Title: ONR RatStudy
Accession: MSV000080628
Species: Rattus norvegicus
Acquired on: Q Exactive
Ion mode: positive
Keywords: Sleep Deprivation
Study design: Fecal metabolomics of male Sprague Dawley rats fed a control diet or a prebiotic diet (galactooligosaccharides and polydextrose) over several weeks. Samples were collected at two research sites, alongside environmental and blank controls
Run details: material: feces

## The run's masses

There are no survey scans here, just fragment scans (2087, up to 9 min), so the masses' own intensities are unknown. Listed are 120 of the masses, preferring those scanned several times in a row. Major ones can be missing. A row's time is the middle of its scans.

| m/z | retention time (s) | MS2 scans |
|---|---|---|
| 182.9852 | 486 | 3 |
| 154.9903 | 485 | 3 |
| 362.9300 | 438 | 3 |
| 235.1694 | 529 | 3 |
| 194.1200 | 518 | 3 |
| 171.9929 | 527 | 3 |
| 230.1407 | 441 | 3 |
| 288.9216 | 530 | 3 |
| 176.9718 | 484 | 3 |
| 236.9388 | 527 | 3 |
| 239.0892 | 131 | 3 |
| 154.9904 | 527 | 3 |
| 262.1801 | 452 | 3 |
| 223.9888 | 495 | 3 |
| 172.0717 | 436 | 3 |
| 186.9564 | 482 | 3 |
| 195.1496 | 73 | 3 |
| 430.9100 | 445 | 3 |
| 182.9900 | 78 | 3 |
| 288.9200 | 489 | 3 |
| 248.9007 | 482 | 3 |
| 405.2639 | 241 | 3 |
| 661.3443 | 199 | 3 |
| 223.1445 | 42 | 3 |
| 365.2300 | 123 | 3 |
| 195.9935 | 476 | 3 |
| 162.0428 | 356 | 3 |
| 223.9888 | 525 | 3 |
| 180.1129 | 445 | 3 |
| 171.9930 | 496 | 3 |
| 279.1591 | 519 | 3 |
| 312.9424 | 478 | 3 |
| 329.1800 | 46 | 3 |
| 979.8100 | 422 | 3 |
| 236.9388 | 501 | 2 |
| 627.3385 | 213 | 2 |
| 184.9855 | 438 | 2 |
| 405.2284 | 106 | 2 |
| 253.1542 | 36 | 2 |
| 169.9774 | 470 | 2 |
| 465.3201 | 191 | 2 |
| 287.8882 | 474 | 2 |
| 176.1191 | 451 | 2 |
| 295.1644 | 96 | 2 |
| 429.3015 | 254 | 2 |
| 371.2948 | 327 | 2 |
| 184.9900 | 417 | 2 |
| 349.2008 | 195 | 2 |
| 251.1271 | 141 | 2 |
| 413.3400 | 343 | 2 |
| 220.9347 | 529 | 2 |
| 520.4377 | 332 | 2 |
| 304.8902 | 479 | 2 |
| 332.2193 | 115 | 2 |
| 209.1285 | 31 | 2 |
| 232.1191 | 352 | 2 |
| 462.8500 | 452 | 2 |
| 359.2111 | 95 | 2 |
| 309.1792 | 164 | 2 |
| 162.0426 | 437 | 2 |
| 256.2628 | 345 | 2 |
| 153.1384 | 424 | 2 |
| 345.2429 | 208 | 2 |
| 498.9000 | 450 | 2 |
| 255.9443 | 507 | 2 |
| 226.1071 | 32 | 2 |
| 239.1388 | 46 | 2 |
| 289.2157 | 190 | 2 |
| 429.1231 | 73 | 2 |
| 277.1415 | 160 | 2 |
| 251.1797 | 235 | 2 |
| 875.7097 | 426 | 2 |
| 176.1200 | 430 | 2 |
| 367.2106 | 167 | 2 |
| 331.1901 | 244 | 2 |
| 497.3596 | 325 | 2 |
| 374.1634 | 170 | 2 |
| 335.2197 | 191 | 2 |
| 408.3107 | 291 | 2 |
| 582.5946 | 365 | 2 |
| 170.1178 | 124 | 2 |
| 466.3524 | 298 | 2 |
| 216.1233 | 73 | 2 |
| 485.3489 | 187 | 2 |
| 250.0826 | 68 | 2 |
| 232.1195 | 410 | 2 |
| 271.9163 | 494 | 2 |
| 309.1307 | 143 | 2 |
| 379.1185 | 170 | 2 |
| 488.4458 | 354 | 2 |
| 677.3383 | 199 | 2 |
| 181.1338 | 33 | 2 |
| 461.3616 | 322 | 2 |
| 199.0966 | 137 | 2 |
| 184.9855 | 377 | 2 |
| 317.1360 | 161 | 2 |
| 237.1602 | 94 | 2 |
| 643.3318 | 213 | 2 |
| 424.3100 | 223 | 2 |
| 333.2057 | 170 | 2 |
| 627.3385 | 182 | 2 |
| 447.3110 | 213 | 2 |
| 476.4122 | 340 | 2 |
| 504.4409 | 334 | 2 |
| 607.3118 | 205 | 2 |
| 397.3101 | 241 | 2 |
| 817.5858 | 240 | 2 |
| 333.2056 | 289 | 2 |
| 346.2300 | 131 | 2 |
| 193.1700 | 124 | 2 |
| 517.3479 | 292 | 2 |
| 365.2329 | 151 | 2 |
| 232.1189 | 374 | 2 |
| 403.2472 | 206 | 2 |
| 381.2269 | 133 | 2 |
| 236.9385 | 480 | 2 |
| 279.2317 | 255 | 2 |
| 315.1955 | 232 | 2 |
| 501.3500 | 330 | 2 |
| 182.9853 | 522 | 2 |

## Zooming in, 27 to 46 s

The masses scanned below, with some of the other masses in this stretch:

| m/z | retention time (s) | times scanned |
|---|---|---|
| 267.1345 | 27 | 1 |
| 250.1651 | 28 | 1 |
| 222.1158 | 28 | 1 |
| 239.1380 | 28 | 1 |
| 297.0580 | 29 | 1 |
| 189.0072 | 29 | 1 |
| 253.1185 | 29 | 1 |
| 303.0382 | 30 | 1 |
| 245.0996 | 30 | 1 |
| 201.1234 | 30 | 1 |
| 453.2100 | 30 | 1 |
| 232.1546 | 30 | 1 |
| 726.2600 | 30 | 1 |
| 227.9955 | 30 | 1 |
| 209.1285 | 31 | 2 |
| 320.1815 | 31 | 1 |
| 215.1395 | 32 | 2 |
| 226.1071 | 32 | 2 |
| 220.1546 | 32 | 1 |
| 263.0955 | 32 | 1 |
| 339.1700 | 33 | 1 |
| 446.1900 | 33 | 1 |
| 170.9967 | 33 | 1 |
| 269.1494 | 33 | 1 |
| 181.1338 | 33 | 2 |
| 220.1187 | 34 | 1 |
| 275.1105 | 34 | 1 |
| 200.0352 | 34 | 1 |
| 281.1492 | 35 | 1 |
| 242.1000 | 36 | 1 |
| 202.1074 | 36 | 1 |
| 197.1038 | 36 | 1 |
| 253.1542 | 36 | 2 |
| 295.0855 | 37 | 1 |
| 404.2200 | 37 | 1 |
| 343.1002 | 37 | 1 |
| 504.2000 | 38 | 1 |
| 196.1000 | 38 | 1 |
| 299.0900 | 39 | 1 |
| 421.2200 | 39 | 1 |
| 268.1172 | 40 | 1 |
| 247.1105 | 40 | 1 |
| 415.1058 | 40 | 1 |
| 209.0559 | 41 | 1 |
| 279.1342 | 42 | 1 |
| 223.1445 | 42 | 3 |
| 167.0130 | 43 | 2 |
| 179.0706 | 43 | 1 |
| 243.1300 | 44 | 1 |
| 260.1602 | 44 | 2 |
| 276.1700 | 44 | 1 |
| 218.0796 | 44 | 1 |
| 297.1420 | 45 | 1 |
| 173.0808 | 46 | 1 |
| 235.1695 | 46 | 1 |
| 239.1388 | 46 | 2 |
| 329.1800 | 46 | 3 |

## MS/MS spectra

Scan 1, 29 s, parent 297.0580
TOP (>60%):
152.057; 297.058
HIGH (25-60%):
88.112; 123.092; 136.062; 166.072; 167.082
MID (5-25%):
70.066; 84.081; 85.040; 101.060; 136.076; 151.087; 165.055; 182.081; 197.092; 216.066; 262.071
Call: Small ions: 88.112 C5H14N+, 85.040 C3H5N2O+, 84.081 C5H10N+, 70.066 C4H8N+. Possible markers: 84.081 (lysine or pipecolate immonium), 70.066 (proline immonium).

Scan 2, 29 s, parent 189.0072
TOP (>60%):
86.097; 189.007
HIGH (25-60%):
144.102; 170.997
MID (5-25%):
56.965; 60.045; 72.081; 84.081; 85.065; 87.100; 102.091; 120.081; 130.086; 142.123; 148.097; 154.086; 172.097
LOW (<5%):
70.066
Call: Precursor loses H2O to 170.997, C5H8O4 to 56.965.

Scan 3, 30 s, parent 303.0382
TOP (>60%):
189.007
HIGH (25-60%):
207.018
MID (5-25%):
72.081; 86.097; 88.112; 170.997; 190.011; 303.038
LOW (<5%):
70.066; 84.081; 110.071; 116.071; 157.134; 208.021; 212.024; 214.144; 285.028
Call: Precursor loses C5H8O4 to 170.997. Tentative formulas, best first: C10H12N2O7P+ 0.77; C11H12ClN2O6+ 0.17. Top candidate: [M+H]+ of C10H11N2O7P. Under C10H12N2O7P+: fragments: 207.018 C5H8N2O5P+, 189.007 C5H6N2O4P+, 170.997 C5H4N2O3P+.

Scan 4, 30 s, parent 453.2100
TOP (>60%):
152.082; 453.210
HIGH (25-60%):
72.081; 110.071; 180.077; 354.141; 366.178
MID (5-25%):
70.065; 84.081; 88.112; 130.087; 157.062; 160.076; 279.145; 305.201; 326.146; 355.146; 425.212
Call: Small ions: 88.112 C5H14N+, 84.081 C5H10N+, 72.081 C4H10N+, 70.065 C4H8N+. Possible markers: 84.081 (lysine or pipecolate immonium).

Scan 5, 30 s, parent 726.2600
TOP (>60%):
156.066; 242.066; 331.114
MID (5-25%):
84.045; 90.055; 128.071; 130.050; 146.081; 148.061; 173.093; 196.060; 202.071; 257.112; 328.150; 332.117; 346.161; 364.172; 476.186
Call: Small ions: 146.081 C6H12NO3+, 130.050 C5H8NO3+, 90.055 C3H8NO2+, 84.045 C4H6NO+. Possible markers: 84.045 (glutamate or glutamine fragment). Tentative formulas, best first: C33H44NO17+ 0.48.

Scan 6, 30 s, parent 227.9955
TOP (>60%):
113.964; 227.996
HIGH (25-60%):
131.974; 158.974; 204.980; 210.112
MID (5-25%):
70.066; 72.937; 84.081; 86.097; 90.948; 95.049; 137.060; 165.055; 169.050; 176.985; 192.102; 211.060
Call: Probably not a sample metabolite as such: iron adduct ion, FeC7H10NO4+. Confidence 0.68.

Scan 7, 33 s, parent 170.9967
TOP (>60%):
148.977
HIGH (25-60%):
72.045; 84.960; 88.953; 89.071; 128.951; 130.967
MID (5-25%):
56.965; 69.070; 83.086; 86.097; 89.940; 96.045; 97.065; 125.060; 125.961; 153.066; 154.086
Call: Precursor loses C3H6 to 128.951.

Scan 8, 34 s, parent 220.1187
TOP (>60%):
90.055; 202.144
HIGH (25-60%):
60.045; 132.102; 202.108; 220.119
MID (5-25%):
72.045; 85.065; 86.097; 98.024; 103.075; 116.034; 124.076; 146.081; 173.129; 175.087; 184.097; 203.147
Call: [M+H]+ of C9H17NO5, probably pantothenic acid, CC(C)(CO)C(O)C(=O)NCCC(=O)O. Confidence 0.81.
Possible structures for C9H17NO5 [M+H]+ (probability): pantothenic acid, CC(C)(CO)C(O)C(=O)NCCC(=O)O 81%; none of these 19%
Annotated peaks: 60.045 = C2H6NO+; 72.045 = C3H6NO+; 85.065 = C5H9O+; 86.097 = C5H12N+; 90.055 = C3H8NO2+; 98.024 = C4H4NO2+; 103.075 = C5H11O2+ (piece *C(O)C(C)(C)CO); 116.034 = C4H6NO3+ (piece *C(=O)NCCC(=O)O); 124.076 = C7H10NO+; 132.102 = C6H14NO2+ (C3H4O3 lost); 146.081 = C6H12NO3+ (piece *NC(=O)C(O)C(C)(C)CO); 184.097 = C9H14NO3+ (2 H2O lost); 202.108 = C9H16NO4+ (H2O lost); 220.119 = C9H18NO5+ precursor

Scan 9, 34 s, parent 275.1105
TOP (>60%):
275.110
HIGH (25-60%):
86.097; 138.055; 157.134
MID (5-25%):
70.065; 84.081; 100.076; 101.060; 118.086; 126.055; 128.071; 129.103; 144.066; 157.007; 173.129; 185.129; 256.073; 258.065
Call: Small ions: 144.066 C6H10NO3+, 118.086 C5H12NO2+, 86.097 C5H12N+, 84.081 C5H10N+, 70.065 C4H8N+. Possible markers: 86.097 (leucine or isoleucine immonium), 84.081 (lysine or pipecolate immonium), 70.065 (proline immonium).

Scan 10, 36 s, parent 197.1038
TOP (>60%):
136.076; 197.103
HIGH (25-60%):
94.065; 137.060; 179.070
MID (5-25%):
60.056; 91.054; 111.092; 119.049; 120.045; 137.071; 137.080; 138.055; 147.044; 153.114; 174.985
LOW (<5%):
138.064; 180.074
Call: Ion C8H13N4O2+, likely [M+H]+ of C8H12N4O2; structure open.

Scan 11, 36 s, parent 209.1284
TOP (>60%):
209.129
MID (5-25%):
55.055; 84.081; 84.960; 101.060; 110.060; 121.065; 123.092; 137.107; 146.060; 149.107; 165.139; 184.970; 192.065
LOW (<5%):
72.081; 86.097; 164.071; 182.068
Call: Tentative composition C11H17N2O2+. Confidence 0.78.
Annotated peaks: 55.055 = C4H7+; 72.081 = C4H10N+; 84.081 = C5H10N+; 86.097 = C5H12N+; 101.060 = C5H9O2+; 110.060 = C6H8NO+ (C5H9NO lost); 121.065 = C8H9O+ (C3H8N2O lost); 123.092 = C7H11N2+ (C4H6O2 lost); 137.107 = C8H13N2+ (C3H4O2 lost); 146.060 = C9H8NO+; 149.107 = C9H13N2+ (C2H4O2 lost); 164.071 = C9H10NO2+ (C2H7N lost); 165.139 = C10H17N2+ (CO2 lost); 209.129 = C11H17N2O2+ precursor

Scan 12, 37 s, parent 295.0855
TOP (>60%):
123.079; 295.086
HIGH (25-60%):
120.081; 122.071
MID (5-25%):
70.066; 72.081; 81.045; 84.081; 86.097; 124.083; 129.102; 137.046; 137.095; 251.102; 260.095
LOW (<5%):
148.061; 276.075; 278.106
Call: Tentative composition C12H15N4O3S+. Confidence 0.72.
Possible structures for C12H14N4O3S [M+H]+ (probability): Cc1ncc(Cn2c(C)c(CC(=O)O)sc2=O)c(N)n1 (in silico) 13%; none of these 87%
Annotated peaks: 70.066 = C4H8N+; 72.081 = C4H10N+; 81.045 = C4H5N2+; 84.081 = C5H10N+; 120.081 = C8H10N+; 122.071 = C6H8N3+; 123.079 = C6H9N3+•; 137.046 = C5H5N4O+; 137.095 = C7H11N3+•; 295.086 = C12H15N4O3S+ precursor

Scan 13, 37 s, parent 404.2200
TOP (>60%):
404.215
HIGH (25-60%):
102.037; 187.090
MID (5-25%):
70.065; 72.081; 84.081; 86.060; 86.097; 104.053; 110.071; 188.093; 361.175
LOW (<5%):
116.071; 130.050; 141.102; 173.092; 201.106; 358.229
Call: Small ions: 130.050 C5H8NO3+, 116.071 C5H10NO2+, 86.097 C5H12N+, 86.060 C4H8NO+, 84.081 C5H10N+, 72.081 C4H10N+, 70.065 C4H8N+. Possible markers: 86.097 (leucine or isoleucine immonium), 70.065 (proline immonium).

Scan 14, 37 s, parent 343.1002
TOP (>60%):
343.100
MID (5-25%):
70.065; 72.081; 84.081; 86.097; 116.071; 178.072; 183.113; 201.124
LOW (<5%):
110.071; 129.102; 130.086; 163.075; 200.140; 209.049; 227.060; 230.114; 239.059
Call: Small ions: 116.071 C5H10NO2+, 86.097 C5H12N+, 84.081 C5H10N+, 72.081 C4H10N+, 70.065 C4H8N+. Possible markers: 86.097 (leucine or isoleucine immonium), 84.081 (lysine or pipecolate immonium), 70.065 (proline immonium).

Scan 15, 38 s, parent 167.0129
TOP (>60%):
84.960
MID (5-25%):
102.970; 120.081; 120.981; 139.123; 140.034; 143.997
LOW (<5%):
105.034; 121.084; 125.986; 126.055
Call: Probably not a sample metabolite as such: calcium adduct ion, CaC5H7N2O2+. Confidence 0.86.

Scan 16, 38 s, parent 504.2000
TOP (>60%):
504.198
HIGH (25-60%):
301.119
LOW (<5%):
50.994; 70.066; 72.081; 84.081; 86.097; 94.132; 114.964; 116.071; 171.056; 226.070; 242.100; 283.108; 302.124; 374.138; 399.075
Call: Precursor loses C8H13NO5 to 301.119. Small ions: 86.097 C5H12N+. Tentative formulas, best first: C27H31NNaO7+ 0.32.

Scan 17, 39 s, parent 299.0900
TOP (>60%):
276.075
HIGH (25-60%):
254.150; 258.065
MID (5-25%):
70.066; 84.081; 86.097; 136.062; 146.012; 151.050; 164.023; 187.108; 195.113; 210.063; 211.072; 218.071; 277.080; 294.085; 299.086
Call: Small ions: 86.097 C5H12N+, 84.081 C5H10N+, 70.066 C4H8N+. Possible markers: 70.066 (proline immonium).

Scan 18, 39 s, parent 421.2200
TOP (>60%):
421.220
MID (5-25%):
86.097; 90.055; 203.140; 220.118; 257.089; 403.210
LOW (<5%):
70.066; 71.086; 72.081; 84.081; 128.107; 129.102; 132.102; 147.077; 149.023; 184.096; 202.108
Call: Precursor loses H2O to 403.210. Small ions: 90.055 C3H8NO2+, 86.097 C5H12N+, 84.081 C5H10N+, 72.081 C4H10N+, 71.086 C5H11+, 70.066 C4H8N+. Possible markers: 86.097 (leucine or isoleucine immonium), 84.081 (lysine or pipecolate immonium). Tentative formulas, best first: C18H33N2O9+ 0.27.

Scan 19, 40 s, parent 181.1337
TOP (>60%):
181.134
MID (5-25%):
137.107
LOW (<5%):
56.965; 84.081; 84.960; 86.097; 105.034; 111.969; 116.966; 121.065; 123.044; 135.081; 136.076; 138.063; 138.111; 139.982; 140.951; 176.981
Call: Tentative composition C10H17N2O+. This scan alone may not settle the call. Confidence 0.75.
Annotated peaks: 84.081 = C5H10N+ (C5H7NO lost); 86.097 = C5H12N+ (C5H5NO lost); 121.065 = C8H9O+ (C2H8N2 lost); 135.081 = C9H11O+ (CH6N2 lost); 136.076 = C8H10NO+ (C2H7N lost); 137.107 = C8H13N2+ (C2H4O lost); 181.134 = C10H17N2O+ precursor

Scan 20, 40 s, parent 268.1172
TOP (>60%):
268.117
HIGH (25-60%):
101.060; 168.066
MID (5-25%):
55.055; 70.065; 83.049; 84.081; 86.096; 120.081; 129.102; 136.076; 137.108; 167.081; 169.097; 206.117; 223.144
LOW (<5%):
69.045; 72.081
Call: Tentative composition C13H18NO5+. This scan alone may not settle the call. Confidence 0.78.
Annotated peaks: 55.055 = C4H7+; 70.065 = C4H8N+; 72.081 = C4H10N+; 83.049 = C5H7O+; 84.081 = C5H10N+; 86.096 = C5H12N+; 101.060 = C5H9O2+; 120.081 = C8H10N+; 136.076 = C8H10NO+; 168.066 = C8H10NO3+; 206.117 = C12H16NO2+ (CH2O3 lost); 268.117 = C13H18NO5+ precursor

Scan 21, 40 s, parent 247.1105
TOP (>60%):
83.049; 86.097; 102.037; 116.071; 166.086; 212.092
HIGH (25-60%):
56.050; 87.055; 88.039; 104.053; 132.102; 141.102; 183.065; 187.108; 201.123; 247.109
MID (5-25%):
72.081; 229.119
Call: Likely Methionylproline, CSCCC(N)C(=O)N1CCCC1C(=O)O or a close isomer (C10H18N2O3S, [M+H]+). Confidence 0.70. Likely class: Carboxylic acids and derivatives.
Annotated peaks: 56.050 = C3H6N+; 72.081 = C4H10N+; 83.049 = C5H7O+; 86.097 = C5H12N+; 87.055 = C3H7N2O+; 88.039 = C3H6NO2+; 102.037 = C4H8NS+; 104.053 = C4H10NS+; 116.071 = C5H10NO2+; 132.102 = C6H14NO2+; 141.102 = C7H13N2O+; 166.086 = C9H12NO2+; 187.108 = C8H15N2O3+ (C2H4S lost); 201.123 = C9H17N2O3+ (CH2S lost); 247.109 = C10H19N2O3S+ precursor

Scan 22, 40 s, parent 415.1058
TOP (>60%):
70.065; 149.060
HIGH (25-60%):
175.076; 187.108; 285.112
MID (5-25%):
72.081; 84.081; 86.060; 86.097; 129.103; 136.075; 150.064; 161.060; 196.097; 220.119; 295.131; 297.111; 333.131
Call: Small ions: 86.097 C5H12N+, 86.060 C4H8NO+, 84.081 C5H10N+, 72.081 C4H10N+, 70.065 C4H8N+. Possible markers: 86.097 (leucine or isoleucine immonium), 84.081 (lysine or pipecolate immonium), 70.065 (proline immonium).

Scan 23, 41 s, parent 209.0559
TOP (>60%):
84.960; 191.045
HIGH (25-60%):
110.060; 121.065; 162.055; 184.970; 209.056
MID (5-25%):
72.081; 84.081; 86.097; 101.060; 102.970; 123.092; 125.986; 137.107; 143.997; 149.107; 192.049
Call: Precursor loses H2O to 191.045.

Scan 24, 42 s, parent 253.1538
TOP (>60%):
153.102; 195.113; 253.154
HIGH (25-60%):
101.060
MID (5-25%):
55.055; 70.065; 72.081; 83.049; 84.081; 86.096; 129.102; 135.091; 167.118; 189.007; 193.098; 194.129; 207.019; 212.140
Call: Ion C13H21N2O3+, likely [M+H]+ of C13H20N2O3; structure open. Confidence 0.72.
Annotated peaks: 55.055 = C4H7+; 70.065 = C4H8N+; 72.081 = C4H10N+; 83.049 = C5H7O+; 84.081 = C5H10N+; 86.096 = C5H12N+; 101.060 = C5H9O2+; 129.102 = C6H13N2O+; 135.091 = C8H11N2+; 153.102 = C8H13N2O+; 167.118 = C9H15N2O+ (C4H6O2 lost); 193.098 = C10H13N2O2+ (C3H8O lost); 194.129 = C12H18O2+•; 195.113 = C10H15N2O2+ (C3H6O lost); 253.154 = C13H21N2O3+ precursor

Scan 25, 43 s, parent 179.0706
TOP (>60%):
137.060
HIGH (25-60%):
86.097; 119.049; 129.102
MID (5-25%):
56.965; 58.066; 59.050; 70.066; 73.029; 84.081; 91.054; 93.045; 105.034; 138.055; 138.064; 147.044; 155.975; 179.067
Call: Precursor loses CH4O to 147.044, C2H2O to 137.060, C2H4O2 to 119.049. Small ions: 91.054 C7H7+, 73.029 C3H5O2+, 70.066 C4H8N+, 59.050 C3H7O+, 58.066 C3H8N+.

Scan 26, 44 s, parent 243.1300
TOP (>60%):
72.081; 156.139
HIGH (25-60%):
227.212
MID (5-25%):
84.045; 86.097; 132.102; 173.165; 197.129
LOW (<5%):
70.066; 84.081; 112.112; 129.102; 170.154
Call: Small ions: 86.097 C5H12N+, 72.081 C4H10N+.

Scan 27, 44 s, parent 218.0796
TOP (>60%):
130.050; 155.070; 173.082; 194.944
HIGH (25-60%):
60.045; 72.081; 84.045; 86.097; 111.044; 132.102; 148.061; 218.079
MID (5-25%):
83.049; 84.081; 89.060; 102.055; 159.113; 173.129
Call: Small ions: 130.050 C5H8NO3+, 102.055 C4H8NO2+, 89.060 C4H9O2+, 84.081 C5H10N+, 84.045 C4H6NO+, 72.081 C4H10N+, 60.045 C2H6NO+. Possible markers: 89.060 (polyethylene glycol unit), 84.081 (lysine or pipecolate immonium), 84.045 (glutamate or glutamine fragment).

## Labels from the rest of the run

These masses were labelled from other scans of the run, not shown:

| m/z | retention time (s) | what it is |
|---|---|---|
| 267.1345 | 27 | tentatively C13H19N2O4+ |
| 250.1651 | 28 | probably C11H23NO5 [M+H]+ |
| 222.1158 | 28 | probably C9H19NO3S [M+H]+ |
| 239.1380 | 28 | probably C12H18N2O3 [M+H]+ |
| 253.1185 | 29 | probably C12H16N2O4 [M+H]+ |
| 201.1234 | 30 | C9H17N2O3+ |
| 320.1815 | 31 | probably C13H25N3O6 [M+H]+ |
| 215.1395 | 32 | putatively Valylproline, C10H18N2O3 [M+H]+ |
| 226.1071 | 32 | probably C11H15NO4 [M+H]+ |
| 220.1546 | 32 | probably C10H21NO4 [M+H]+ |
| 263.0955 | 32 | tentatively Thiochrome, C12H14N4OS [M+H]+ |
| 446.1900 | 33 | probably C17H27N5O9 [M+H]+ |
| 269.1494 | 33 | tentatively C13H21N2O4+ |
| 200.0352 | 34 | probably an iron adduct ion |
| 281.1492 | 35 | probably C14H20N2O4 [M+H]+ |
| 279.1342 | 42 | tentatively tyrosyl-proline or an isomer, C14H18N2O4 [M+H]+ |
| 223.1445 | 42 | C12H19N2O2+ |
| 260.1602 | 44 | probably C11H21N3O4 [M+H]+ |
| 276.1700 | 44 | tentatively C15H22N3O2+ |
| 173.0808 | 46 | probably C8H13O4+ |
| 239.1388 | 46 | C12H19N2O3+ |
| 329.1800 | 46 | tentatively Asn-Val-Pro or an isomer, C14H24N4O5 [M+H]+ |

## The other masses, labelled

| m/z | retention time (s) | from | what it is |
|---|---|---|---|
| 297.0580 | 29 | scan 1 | unknown |
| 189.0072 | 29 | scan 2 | unknown |
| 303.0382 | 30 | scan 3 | unknown |
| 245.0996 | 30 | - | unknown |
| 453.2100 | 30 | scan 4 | unknown |
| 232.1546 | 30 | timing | probably [M+H-H2O]+ of the molecule that gives 250.1651 (C11H23NO5) |
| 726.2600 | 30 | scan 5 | unknown |
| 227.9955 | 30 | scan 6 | probably an iron adduct ion |
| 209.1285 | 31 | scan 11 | tentatively C11H17N2O2+ |
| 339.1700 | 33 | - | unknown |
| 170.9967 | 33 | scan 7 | unknown |
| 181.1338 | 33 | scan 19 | tentatively C10H17N2O+ |
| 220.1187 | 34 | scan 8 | likely pantothenic acid, C9H17NO5 [M+H]+ |
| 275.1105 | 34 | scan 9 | unknown |
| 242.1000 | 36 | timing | probably [M+Na]+ of the molecule that gives 220.1187 (likely pantothenic acid) |
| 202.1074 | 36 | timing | probably [M+H-H2O]+ of the molecule that gives 220.1187 (likely pantothenic acid) |
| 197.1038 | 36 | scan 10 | probably C8H12N4O2 [M+H]+ |
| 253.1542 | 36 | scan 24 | probably C13H20N2O3 [M+H]+ |
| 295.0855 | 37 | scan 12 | tentatively C12H15N4O3S+ |
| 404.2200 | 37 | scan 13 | unknown |
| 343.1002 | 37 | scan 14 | unknown |
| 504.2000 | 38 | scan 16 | unknown |
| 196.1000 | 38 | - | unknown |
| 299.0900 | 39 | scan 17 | unknown |
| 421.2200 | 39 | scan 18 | unknown |
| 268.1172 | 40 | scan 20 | tentatively C13H18NO5+ |
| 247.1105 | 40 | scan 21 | likely Methionylproline or an isomer, C10H18N2O3S [M+H]+ |
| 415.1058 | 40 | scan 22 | unknown |
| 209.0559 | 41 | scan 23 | unknown |
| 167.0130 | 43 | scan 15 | probably a calcium adduct ion |
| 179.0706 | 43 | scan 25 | unknown |
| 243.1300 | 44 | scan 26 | unknown |
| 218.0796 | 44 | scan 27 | unknown |
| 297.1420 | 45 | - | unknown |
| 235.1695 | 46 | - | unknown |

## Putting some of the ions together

- At 28 s, 2 masses probably come from one molecule, C11H23NO5: 250.1651 [M+H]+ and 232.1546 [M+H-H2O]+.
- At 34 s, 3 masses probably come from one molecule, likely pantothenic acid (C9H17NO5): 220.1187 [M+H]+, 242.1000 [M+Na]+ and 202.1074 [M+H-H2O]+.